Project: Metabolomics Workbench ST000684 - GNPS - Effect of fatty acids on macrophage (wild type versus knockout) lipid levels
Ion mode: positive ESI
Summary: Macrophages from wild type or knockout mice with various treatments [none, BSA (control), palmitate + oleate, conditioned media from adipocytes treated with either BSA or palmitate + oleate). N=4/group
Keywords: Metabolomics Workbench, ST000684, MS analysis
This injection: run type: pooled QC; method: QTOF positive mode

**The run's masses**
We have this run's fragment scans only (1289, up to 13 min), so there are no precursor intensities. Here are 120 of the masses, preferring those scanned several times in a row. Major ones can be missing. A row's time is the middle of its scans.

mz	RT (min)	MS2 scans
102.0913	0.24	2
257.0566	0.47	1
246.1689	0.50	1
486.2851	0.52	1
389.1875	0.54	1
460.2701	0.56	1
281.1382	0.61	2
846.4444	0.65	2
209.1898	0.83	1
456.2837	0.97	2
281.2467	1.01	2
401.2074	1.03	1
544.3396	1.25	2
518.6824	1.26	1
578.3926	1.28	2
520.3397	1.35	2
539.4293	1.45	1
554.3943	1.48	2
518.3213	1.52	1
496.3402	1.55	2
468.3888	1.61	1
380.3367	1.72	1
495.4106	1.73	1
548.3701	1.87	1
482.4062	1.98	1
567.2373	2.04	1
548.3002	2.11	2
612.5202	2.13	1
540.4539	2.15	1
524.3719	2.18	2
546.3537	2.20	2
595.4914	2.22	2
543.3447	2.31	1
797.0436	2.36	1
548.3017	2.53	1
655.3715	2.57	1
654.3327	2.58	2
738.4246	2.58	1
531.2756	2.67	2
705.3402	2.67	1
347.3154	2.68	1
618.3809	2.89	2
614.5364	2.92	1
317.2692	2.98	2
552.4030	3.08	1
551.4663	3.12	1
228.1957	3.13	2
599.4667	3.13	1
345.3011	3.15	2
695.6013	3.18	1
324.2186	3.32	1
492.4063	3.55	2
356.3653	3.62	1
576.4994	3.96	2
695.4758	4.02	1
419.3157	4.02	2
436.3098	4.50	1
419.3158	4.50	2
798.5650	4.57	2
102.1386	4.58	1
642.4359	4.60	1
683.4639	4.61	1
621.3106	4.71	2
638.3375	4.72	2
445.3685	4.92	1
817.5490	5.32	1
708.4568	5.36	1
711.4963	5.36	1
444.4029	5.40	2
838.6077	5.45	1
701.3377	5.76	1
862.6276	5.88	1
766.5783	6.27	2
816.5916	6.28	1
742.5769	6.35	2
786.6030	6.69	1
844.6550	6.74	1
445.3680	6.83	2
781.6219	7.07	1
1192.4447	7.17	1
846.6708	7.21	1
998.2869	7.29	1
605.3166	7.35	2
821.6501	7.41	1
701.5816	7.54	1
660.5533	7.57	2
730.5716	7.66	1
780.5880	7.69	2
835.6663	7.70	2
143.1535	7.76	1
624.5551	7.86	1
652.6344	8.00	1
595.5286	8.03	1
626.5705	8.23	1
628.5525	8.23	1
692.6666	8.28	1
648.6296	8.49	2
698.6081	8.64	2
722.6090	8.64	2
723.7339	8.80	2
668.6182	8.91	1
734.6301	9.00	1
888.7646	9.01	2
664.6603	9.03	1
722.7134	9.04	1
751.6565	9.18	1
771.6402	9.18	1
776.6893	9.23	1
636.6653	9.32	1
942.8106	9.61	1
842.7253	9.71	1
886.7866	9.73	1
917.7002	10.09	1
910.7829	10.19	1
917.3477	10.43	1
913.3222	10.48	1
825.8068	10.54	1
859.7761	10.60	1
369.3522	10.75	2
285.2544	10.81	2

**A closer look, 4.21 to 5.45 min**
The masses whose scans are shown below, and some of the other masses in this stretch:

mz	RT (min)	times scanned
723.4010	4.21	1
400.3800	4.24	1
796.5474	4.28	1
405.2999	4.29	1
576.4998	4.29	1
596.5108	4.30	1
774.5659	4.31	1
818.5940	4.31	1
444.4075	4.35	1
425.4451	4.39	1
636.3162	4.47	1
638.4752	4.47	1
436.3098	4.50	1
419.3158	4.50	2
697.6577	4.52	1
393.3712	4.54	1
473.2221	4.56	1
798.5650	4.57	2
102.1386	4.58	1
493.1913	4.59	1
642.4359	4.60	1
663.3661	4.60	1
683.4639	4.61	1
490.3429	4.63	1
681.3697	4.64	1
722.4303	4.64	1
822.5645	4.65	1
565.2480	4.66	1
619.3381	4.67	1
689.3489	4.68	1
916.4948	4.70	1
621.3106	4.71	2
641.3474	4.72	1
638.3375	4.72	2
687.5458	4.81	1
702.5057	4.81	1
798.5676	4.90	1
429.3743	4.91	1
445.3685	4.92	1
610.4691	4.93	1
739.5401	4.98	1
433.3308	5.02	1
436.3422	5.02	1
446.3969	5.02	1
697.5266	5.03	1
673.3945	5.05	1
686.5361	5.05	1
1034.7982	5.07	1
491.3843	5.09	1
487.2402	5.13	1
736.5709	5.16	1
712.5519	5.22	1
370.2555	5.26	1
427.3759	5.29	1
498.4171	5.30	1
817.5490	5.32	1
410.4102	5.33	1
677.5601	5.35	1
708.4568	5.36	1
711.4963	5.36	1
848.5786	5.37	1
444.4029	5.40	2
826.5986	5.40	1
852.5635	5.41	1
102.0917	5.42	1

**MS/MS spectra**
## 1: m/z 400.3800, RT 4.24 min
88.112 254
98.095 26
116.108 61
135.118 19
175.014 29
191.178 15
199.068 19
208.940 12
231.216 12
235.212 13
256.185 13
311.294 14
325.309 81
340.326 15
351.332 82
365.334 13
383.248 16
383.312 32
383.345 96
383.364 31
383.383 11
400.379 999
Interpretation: Tentative composition C24H50NO3+. This scan alone may not settle the call. (p = 0.80).
Structure candidates for C24H46O3 [M+NH4]+, most likely first: Lauric anhydride, CCCCCCCCCCCC(=O)OC(=O)CCCCCCCCCCC: 0.05 | 14-oxotetracosanoic acid, CCCCCCCCCCC(=O)CCCCCCCCCCCCC(=O)O: 0.03 | 18-oxotetracosanoic acid, CCCCCCC(=O)CCCCCCCCCCCCCCCCC(=O)O: 0.03 | 17-oxotetracosanoic acid, CCCCCCCC(=O)CCCCCCCCCCCCCCCC(=O)O: 0.03 | none of these: 0.86

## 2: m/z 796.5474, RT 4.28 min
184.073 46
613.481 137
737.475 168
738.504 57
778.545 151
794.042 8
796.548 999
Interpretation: Losses from the precursor: C3H9N to 737.475. A weak lead: PC 34:2;O, C42H80NO9P, [M+Na]+. Another ion of the same compound would help confirm this. (p = 0.70)

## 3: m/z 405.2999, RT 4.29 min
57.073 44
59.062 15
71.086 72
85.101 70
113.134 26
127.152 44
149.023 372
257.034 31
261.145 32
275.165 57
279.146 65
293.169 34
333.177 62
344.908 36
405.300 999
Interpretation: Likely formula C25H40O4 ([M+H]+, ion C25H41O4+). (p = 0.92). Likely class: Benzene and substituted derivatives. This scan alone may not settle the call.
Structure candidates for C25H40O4 [M+H]+, most likely first: 2-O-nonyl 1-O-octyl benzene-1,2-dicarboxylate, CCCCCCCCCOC(=O)c1ccccc1C(=O)OCCCCCCCC: 0.10 | CC(C)CCCCCCOC(=O)c1ccc(C(=O)OCCCCCC(C)C)cc1: 0.06 | none of these: 0.84

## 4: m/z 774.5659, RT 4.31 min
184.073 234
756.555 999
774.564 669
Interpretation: Elutes with scan 2, and together they fit one molecule, C42H80NO9P, as [M+Na]+ there and [M+H]+ here. Losses from the precursor: H2O to 756.555. Likely the lipid PC 34:2;O (C42H80NO9P, [M+H]+). (p = 0.75)

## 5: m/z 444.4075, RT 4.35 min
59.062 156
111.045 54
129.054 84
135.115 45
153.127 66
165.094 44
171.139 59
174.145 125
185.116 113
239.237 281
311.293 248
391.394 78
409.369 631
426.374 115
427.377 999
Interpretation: Losses from the precursor: H2O + NH3 to 409.369. Small ions: 171.139 C10H19O2+, 153.127 C10H17O+, 111.045 C6H7O2+. Candidate ion formulas, none certain: C26H54NO4+ 0.64.

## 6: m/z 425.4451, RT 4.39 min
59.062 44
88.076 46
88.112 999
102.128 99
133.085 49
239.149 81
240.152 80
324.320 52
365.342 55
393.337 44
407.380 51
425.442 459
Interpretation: Small ions: 102.128 C6H16N+, 88.112 C5H14N+. Candidate ion formulas, none certain: C27H57N2O+ 0.10.

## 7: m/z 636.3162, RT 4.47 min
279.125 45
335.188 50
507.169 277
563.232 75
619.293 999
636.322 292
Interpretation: Unknown.

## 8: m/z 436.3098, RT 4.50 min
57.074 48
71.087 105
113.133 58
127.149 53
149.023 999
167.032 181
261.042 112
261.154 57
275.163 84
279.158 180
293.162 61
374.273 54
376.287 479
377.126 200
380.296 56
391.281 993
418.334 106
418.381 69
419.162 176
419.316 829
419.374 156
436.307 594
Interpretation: Losses from the precursor: C2H4O2 to 376.287. Small ions: 127.149 C9H19+, 113.133 C8H17+.

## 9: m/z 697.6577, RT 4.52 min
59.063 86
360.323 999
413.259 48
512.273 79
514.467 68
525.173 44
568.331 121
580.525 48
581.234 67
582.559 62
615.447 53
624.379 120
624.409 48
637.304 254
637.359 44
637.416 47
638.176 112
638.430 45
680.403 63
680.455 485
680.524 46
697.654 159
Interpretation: Tentative composition C44H86N2NaO2+. This scan alone may not settle the call.

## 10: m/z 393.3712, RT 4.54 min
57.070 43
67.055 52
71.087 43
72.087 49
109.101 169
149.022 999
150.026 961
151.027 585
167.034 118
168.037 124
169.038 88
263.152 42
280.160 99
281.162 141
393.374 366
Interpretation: Small ions: 109.101 C8H13+, 67.055 C5H7+.

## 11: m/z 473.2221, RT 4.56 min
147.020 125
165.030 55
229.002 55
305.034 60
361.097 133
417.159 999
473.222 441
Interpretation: Losses from the precursor: C4H8 to 417.159. Candidate ion formulas, none certain: C23H39O6P2+ 0.34.

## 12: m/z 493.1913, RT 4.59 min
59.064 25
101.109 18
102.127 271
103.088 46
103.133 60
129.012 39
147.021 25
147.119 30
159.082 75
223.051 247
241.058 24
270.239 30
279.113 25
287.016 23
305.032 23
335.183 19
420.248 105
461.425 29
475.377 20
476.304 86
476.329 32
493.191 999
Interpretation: Tentative composition C25H35O6P2+. This scan alone may not settle the call.

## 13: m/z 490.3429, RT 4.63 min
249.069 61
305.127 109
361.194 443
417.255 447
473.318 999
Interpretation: Peaks explained: 473.318 C29H46O3P+, 417.255 C25H38O3P+. Tentative composition C29H49NO3P+. (p = 0.78) Likely class: Benzene and substituted derivatives.

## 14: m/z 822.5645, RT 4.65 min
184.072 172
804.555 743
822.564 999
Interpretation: Losses from the precursor: H2O to 804.555. Fragment formulas: 804.555 C46H79NO8P+, 184.072 C5H15NO4P+. Likely formula C46H80NO9P ([M+H]+, ion C46H81NO9P+). (p = 0.95) Likely class: Glycerophospholipids.

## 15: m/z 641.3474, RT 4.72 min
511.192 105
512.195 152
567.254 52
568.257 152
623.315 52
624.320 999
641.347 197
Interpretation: Losses from the precursor: NH3 to 624.320. Candidate ion formulas, none certain: C28H53N2O14+ 0.13.

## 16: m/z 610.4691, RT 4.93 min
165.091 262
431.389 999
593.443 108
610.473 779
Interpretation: Losses from the precursor: NH3 to 593.443. Candidate ion formulas, none certain: C35H64NO7+ 0.90. If C35H64NO7+: assigned product ions: 593.443 C35H61O7+, 431.389 C29H51O2+, 165.091 C10H13O2+.

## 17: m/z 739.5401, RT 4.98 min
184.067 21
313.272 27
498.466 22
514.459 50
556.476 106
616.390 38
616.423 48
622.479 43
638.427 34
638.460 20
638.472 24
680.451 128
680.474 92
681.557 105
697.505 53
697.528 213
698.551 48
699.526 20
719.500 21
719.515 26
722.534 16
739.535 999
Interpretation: Losses from the precursor: C2H2O to 697.528. Candidate ion formulas, none certain: C41H76N2O7P+ 0.10.

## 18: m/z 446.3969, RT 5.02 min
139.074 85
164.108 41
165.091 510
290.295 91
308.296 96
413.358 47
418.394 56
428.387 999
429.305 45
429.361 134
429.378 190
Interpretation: Losses from the precursor: H2O to 428.387. Candidate ion formulas, none certain: C29H52NO2+ 0.88. If right, neutral C29H51NO2, [M+H]+. If C29H52NO2+: assigned ions: 428.387 C29H50NO+, 165.091 C10H13O2+.

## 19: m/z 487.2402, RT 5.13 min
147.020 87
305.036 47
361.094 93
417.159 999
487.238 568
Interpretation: Likely formula C24H40O6P2 ([M+H]+, ion C24H41O6P2+). (p = 0.78).
Structure candidates for C24H40O6P2 [M+H]+, most likely first: CC(C)(C)COP1OCC2(CO1)COP(Oc1ccc(C(C)(C)C)cc1C(C)(C)C)OC2 (in silico): 0.20 | none of these: 0.80

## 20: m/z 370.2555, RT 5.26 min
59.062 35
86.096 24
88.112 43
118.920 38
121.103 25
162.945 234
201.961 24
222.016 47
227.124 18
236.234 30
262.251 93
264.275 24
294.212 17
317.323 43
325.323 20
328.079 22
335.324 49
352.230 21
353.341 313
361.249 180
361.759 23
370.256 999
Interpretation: Small ions: 88.112 C5H14N+, 86.096 C5H12N+.

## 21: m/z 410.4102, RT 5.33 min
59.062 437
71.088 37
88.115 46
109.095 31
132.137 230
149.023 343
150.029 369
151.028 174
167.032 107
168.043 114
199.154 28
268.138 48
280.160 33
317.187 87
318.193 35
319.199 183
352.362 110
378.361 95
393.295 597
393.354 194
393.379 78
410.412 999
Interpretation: Small ions: 150.029 C6H4N3O2+, 132.137 C7H18NO+.

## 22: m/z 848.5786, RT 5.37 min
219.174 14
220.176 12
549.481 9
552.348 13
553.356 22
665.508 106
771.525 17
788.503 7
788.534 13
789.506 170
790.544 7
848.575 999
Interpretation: Losses from the precursor: C3H9N to 789.506. Likely the lipid PC 38:4;O (C46H84NO9P, [M+Na]+). (p = 0.85)

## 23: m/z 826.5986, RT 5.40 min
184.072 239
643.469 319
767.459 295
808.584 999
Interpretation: Appears at about the same time as scan 22, and the two masses fit one molecule, C46H84NO9P, as [M+Na]+ there and [M+H]+ here. Losses from the precursor: H2O to 808.584. A weak lead: PC 38:4;O, C46H84NO9P, [M+H]+. This scan alone may not settle the call. (p = 0.66)

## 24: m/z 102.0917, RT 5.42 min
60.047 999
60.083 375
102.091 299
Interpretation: Tentative composition C5H12NO+.

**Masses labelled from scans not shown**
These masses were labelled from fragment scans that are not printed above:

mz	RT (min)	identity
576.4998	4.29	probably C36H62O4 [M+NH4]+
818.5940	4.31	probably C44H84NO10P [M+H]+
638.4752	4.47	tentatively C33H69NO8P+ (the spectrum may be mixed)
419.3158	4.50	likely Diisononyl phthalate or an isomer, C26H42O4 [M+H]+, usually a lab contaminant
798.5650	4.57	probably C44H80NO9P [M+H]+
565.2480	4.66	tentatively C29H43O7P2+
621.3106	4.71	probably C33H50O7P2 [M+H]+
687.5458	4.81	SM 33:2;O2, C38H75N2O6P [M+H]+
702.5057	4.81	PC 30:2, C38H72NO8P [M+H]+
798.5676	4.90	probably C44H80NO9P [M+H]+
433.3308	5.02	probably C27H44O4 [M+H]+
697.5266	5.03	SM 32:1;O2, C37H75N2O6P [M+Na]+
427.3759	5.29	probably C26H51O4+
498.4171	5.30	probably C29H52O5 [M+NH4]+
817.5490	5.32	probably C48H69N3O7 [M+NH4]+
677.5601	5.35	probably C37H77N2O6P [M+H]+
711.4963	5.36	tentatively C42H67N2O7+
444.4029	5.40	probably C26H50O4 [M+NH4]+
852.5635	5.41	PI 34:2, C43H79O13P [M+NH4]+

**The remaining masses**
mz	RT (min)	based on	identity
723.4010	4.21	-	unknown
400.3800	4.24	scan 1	tentatively C24H50NO3+
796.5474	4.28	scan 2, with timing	probably [M+Na]+ of the molecule that gives 774.5659 (likely PC 34:2;O)
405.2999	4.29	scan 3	probably C25H40O4 [M+H]+
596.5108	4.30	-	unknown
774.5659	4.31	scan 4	likely PC 34:2;O, C42H80NO9P [M+H]+
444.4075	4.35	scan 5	unknown
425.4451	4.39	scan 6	unknown
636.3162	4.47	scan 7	unknown
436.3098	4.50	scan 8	unknown
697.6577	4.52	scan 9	tentatively C44H86N2NaO2+
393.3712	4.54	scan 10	unknown
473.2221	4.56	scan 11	unknown
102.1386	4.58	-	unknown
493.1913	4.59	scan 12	tentatively C25H35O6P2+
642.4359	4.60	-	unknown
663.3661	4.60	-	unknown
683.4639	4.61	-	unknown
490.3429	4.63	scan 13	tentatively C29H49NO3P+
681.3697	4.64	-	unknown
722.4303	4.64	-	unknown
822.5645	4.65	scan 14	probably C46H80NO9P [M+H]+
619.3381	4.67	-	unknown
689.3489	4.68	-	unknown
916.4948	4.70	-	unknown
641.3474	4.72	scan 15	unknown
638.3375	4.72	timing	probably [M+NH4]+ of the molecule that gives 621.3106 (C33H50O7P2)
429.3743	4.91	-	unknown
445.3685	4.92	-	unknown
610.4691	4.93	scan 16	unknown
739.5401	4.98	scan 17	unknown
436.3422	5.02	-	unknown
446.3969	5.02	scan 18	unknown
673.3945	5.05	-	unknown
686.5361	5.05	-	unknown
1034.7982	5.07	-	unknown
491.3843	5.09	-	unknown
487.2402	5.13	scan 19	probably C24H40O6P2 [M+H]+
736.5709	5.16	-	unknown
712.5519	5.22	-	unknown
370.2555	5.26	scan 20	unknown
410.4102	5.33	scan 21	unknown
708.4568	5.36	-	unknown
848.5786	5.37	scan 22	likely PC 38:4;O, C46H84NO9P [M+Na]+
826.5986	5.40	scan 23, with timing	probably [M+H]+ of the molecule that gives 848.5786 (likely PC 38:4;O)
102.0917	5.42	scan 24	tentatively C5H12NO+

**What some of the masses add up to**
- At 4.31 min, 2 masses probably come from one molecule, likely PC 34:2;O (C42H80NO9P): 774.5659 [M+H]+ and 796.5474 [M+Na]+.
- At 4.71 min, 2 masses probably come from one molecule, C33H50O7P2: 621.3106 [M+H]+ and 638.3375 [M+NH4]+.
- At 5.37 min, 2 masses probably come from one molecule, likely PC 38:4;O (C46H84NO9P): 848.5786 [M+Na]+ and 826.5986 [M+H]+.